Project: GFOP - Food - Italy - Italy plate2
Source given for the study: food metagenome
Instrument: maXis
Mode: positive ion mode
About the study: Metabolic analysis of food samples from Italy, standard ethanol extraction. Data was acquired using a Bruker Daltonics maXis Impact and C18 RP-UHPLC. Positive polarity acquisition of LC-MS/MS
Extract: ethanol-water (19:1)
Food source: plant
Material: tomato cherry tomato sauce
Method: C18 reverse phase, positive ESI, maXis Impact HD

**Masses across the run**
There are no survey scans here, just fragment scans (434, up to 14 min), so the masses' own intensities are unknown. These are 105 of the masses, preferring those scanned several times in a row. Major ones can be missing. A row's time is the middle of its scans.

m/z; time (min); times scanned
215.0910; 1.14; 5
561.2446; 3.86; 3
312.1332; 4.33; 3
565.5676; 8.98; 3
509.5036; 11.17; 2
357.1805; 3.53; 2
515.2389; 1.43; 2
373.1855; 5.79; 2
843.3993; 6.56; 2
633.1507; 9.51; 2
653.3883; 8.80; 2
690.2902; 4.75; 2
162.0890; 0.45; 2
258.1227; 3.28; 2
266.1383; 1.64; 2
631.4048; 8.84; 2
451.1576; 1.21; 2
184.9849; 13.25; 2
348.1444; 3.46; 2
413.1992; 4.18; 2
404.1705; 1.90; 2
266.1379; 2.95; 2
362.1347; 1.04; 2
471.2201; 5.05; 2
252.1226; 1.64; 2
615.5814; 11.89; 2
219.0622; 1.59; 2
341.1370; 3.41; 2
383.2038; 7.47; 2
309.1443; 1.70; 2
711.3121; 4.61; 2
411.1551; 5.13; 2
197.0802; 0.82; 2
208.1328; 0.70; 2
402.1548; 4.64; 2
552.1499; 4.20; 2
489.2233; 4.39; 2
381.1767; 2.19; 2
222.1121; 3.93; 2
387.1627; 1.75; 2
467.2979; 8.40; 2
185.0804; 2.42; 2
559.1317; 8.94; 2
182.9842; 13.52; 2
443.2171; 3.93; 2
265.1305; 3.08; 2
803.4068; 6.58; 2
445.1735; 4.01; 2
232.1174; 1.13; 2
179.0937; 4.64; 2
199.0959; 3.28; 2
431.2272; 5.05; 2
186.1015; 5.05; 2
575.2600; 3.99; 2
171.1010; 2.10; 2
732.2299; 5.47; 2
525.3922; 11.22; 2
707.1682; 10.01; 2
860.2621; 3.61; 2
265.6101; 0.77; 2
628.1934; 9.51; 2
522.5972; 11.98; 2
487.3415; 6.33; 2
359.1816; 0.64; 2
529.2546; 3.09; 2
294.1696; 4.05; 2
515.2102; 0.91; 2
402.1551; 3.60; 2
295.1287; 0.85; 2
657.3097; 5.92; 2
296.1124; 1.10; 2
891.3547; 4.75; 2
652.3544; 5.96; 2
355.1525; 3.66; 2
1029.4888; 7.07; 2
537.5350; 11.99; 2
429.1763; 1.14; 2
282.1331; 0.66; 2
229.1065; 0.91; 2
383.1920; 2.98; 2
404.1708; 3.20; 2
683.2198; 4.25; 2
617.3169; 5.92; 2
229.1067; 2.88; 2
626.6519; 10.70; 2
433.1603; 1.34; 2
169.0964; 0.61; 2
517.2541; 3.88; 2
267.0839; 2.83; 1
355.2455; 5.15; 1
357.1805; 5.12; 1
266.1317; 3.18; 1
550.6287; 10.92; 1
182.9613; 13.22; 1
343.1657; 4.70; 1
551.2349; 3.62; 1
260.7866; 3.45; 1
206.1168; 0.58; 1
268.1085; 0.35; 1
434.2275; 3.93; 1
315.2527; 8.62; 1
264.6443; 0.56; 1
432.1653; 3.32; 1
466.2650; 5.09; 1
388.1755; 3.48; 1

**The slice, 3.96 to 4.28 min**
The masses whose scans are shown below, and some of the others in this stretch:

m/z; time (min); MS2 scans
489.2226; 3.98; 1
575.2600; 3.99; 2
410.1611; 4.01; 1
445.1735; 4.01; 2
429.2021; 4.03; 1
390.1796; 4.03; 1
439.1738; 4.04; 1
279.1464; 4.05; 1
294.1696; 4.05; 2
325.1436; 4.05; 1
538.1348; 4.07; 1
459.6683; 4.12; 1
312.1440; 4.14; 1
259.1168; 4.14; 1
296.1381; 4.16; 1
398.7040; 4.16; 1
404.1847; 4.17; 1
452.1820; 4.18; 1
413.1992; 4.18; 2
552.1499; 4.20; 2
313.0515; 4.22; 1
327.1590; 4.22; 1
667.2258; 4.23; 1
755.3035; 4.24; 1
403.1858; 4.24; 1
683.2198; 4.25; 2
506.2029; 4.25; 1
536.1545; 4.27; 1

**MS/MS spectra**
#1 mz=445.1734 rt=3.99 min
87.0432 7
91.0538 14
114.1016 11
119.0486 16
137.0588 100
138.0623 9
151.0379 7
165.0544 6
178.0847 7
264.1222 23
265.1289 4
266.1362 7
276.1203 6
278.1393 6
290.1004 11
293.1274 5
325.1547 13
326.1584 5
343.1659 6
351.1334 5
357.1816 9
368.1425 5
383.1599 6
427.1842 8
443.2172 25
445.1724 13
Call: Low-mass fragments fit 114.1016 C5H12N3+, 91.0538 C7H7+, 87.0432 C4H7O2+. No confident formula. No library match.

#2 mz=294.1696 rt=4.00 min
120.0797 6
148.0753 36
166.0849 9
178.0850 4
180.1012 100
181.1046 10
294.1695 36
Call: Ion formula probably C16H24NO4+.
Assigned peaks: 294.1695 C16H24NO4+ precursor; 180.1012 C10H14NO2+; 178.0850 C10H12NO2+; 166.0849 C9H12NO2+; 148.0753 C9H10NO+; 120.0797 C8H10N+

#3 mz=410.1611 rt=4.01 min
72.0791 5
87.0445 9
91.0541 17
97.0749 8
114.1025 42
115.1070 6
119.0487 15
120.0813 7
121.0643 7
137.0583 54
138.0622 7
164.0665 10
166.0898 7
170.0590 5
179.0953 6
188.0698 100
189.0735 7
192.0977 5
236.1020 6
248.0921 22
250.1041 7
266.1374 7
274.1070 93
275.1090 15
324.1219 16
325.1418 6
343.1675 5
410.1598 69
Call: Low-mass fragments fit 97.0749 C5H9N2+, 91.0541 C7H7+, 87.0445 C4H7O2+. Often a marker: 91.0541 (benzyl or tropylium); isomers are possible. No confident formula. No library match.

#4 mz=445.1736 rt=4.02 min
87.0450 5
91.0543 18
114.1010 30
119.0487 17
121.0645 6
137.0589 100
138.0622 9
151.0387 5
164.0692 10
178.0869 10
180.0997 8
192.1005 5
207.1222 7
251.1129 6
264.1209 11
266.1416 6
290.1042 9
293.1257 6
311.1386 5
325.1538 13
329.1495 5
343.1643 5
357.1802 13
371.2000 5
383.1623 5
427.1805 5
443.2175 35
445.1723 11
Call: Low-mass fragments fit 114.1010 C5H12N3+, 91.0543 C7H7+. Often a marker: 91.0543 (benzyl or tropylium); isomers are possible. No confident formula. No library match.

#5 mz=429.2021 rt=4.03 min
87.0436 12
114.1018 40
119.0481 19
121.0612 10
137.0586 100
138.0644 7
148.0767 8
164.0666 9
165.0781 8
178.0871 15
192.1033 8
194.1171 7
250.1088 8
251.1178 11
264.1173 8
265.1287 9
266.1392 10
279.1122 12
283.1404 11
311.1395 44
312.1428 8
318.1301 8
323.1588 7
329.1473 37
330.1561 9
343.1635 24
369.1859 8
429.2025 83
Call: Low-mass fragments fit 87.0436 C4H7O2+. No confident formula. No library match.

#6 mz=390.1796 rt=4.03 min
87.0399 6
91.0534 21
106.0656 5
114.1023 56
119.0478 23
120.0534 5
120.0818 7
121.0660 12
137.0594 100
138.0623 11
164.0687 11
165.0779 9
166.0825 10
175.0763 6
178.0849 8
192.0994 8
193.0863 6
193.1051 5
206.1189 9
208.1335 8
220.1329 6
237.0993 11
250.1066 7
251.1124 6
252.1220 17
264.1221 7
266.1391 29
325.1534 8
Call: Low-mass fragments fit 106.0656 C7H8N+, 91.0534 C7H7+. Often a marker: 91.0534 (benzyl or tropylium); isomers are possible. No confident formula. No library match.

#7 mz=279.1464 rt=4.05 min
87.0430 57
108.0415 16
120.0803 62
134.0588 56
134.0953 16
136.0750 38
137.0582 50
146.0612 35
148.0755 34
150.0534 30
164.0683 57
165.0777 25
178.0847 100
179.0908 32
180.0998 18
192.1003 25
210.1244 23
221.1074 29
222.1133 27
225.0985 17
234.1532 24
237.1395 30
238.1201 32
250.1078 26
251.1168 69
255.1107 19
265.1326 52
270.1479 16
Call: Low-mass fragments fit 134.0953 C9H12N+, 120.0803 C8H10N+, 87.0430 C4H7O2+. Often a marker: 120.0803 (phenylalanine immonium); isomers are possible. No confident formula. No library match.

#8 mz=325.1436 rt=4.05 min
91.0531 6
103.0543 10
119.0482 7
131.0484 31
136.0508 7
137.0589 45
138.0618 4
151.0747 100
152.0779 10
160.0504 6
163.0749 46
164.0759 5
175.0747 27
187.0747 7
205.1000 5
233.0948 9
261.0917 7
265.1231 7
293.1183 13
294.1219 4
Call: Ion formula C20H21O4+; adduct and structure open.
Assigned peaks: 233.0948 C17H13O+ (loss of C3H8O3); 205.1000 C16H13+; 187.0747 C12H11O2+; 175.0747 C11H11O2+; 163.0749 C10H11O2+; 151.0747 C9H11O2+; 131.0484 C9H7O+; 119.0482 C8H7O+; 103.0543 C8H7+; 91.0531 C7H7+

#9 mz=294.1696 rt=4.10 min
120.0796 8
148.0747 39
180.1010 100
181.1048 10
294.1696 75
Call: Ion formula probably C16H24NO4+.
Assigned peaks: 294.1696 C16H24NO4+ precursor; 180.1010 C10H14NO2+; 148.0747 C9H10NO+; 120.0796 C8H10N+

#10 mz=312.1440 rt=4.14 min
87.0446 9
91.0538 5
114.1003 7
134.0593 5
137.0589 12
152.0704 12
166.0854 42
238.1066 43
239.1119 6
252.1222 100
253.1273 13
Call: Likely formula C15H21NO6 ([M+H]+, ion C15H22NO6+).
Assigned peaks: 252.1222 C13H18NO4+ (loss of C2H4O2); 238.1066 C12H16NO4+ (loss of C3H6O2); 166.0854 C9H12NO2+; 152.0704 C8H10NO2+; 134.0593 C8H8NO+; 91.0538 C7H7+; 87.0446 C4H7O2+

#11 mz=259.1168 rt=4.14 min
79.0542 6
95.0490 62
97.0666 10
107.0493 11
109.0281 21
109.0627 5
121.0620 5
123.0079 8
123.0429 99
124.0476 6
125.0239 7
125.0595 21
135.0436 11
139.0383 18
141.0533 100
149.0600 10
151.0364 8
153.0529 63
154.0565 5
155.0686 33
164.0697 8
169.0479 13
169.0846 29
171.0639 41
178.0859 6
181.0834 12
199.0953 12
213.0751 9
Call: Ion formula C12H19O6+; adduct and structure open.
Assigned peaks: 213.0751 C10H13O5+ (loss of C2H6O); 199.0953 C10H15O4+ (loss of C2H4O2); 171.0639 C8H11O4+ (loss of C4H8O2); 169.0846 C9H13O3+ (loss of C3H6O3); 169.0479 C8H9O4+ (loss of C4H10O2); 155.0686 C8H11O3+; 153.0529 C8H9O3+; 149.0600 C9H9O2+; 141.0533 C7H9O3+; 139.0383 C7H7O3+; 135.0436 C8H7O2+; 125.0595 C7H9O2+; 123.0429 C7H7O2+; 109.0281 C6H5O2+; 107.0493 C7H7O+; 95.0490 C6H7O+; 79.0542 C6H7+

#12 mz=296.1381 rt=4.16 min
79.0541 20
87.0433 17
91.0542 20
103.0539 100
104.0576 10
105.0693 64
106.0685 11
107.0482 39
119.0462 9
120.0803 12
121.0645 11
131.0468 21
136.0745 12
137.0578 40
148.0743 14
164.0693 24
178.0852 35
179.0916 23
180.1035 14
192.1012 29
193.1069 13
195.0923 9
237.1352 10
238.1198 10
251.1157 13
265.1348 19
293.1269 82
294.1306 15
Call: Mass differences fit CH3NO to 251.1157. Low-mass fragments fit 120.0803 C8H10N+, 105.0693 C8H9+, 103.0539 C8H7+, 91.0542 C7H7+, 87.0433 C4H7O2+, 79.0541 C6H7+. Often a marker: 91.0542 (benzyl or tropylium); isomers are possible. No confident formula. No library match.

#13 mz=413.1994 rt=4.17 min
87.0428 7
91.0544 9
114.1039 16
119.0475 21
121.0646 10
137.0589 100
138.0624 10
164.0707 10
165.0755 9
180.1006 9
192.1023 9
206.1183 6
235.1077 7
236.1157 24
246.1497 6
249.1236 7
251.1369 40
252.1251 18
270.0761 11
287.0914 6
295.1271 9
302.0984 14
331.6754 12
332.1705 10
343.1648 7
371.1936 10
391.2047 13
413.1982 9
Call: Low-mass fragments fit 121.0646 C8H9O+, 91.0544 C7H7+, 87.0428 C4H7O2+. No confident formula. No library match.

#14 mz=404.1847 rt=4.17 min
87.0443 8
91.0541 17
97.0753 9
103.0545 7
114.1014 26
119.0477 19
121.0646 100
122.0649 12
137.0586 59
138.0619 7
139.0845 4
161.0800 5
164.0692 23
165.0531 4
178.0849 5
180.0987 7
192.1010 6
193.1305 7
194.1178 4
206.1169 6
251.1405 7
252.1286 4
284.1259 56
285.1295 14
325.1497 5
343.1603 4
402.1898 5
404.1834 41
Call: Low-mass fragments fit 121.0646 C8H9O+, 114.1014 C5H12N3+, 103.0545 C8H7+, 97.0753 C5H9N2+, 91.0541 C7H7+, 87.0443 C4H7O2+. Often a marker: 91.0541 (benzyl or tropylium); isomers are possible. Formula candidates: C17H30N3O6S+ 0.08. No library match.

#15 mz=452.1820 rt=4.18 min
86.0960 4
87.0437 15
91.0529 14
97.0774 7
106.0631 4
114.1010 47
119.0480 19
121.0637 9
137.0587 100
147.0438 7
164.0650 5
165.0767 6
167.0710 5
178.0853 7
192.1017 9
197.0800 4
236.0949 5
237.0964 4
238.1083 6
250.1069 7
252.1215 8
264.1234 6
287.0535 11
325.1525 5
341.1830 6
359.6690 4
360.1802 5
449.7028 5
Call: Low-mass fragments fit 114.1010 C5H12N3+, 87.0437 C4H7O2+. Formula candidates: C24H26N3O6+ 0.35. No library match.

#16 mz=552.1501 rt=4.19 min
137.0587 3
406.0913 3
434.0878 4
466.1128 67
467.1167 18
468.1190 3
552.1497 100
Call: Formula candidates: C28H26NO11+ 0.18. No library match.

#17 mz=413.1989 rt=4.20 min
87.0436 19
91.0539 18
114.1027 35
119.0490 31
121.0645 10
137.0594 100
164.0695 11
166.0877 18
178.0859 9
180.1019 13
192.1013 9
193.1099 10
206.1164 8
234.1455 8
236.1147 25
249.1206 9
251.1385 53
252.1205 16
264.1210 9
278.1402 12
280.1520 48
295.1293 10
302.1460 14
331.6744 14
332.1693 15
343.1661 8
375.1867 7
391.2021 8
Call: Low-mass fragments fit 91.0539 C7H7+, 87.0436 C4H7O2+. Often a marker: 91.0539 (benzyl or tropylium); isomers are possible. No confident formula. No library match.

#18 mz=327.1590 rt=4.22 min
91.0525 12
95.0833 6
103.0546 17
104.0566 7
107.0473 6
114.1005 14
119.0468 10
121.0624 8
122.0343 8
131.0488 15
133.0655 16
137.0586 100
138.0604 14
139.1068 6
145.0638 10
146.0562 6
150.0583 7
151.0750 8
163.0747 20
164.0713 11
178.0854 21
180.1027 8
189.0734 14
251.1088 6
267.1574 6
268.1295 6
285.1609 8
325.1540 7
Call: Ion formula C20H23O4+; adduct and structure open.
Assigned peaks: 163.0747 C10H11O2+; 151.0750 C9H11O2+; 145.0638 C10H9O+; 131.0488 C9H7O+; 103.0546 C8H7+
Candidates for C20H26O6 [M+H-2H2O]+, with the chance of each: Secoisolariciresinol, COc1cc(CC(CO)C(CO)Cc2ccc(O)c(OC)c2)ccc1O: 26%; not listed: 74%

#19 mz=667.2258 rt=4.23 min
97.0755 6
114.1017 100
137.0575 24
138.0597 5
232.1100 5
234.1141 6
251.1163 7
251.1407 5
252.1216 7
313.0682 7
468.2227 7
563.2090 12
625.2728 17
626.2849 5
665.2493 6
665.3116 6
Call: Low-mass fragments fit 114.1017 C5H12N3+, 97.0755 C5H9N2+. No confident formula. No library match.

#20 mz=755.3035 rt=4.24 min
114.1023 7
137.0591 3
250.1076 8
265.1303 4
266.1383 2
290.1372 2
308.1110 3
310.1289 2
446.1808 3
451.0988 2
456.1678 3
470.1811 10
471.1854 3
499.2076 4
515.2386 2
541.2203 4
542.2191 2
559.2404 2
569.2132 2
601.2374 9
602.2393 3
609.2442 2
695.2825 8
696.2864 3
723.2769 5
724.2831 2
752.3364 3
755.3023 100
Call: Mass differences fit CH4O to 723.2769, C6H10O4 to 609.2442. No confident formula. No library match.

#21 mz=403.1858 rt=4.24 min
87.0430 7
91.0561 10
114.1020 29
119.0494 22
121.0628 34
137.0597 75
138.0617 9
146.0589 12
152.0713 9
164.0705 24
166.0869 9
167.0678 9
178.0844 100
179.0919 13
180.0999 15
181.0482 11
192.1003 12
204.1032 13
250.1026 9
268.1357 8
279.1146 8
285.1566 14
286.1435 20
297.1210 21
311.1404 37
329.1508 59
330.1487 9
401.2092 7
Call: Low-mass fragments fit 87.0430 C4H7O2+. No confident formula. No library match.

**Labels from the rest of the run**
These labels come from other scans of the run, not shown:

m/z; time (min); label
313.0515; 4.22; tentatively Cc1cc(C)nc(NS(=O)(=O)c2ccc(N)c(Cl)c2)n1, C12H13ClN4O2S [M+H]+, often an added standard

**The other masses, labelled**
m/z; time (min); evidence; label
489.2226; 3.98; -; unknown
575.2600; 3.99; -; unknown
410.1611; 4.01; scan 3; unknown
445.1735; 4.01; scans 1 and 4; unknown
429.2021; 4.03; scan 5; unknown
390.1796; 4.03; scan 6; unknown
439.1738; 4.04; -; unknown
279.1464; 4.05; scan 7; unknown
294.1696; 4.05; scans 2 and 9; tentatively C16H24NO4+
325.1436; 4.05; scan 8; C20H21O4+
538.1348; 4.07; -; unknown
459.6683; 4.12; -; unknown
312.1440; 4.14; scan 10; probably C15H21NO6 [M+H]+
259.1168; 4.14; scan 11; C12H19O6+
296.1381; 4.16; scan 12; unknown
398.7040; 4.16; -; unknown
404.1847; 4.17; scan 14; unknown
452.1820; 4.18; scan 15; unknown
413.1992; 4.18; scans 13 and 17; unknown
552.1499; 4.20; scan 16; unknown
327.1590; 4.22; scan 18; C20H23O4+
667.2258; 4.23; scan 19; unknown
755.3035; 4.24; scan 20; unknown
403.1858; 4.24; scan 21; unknown
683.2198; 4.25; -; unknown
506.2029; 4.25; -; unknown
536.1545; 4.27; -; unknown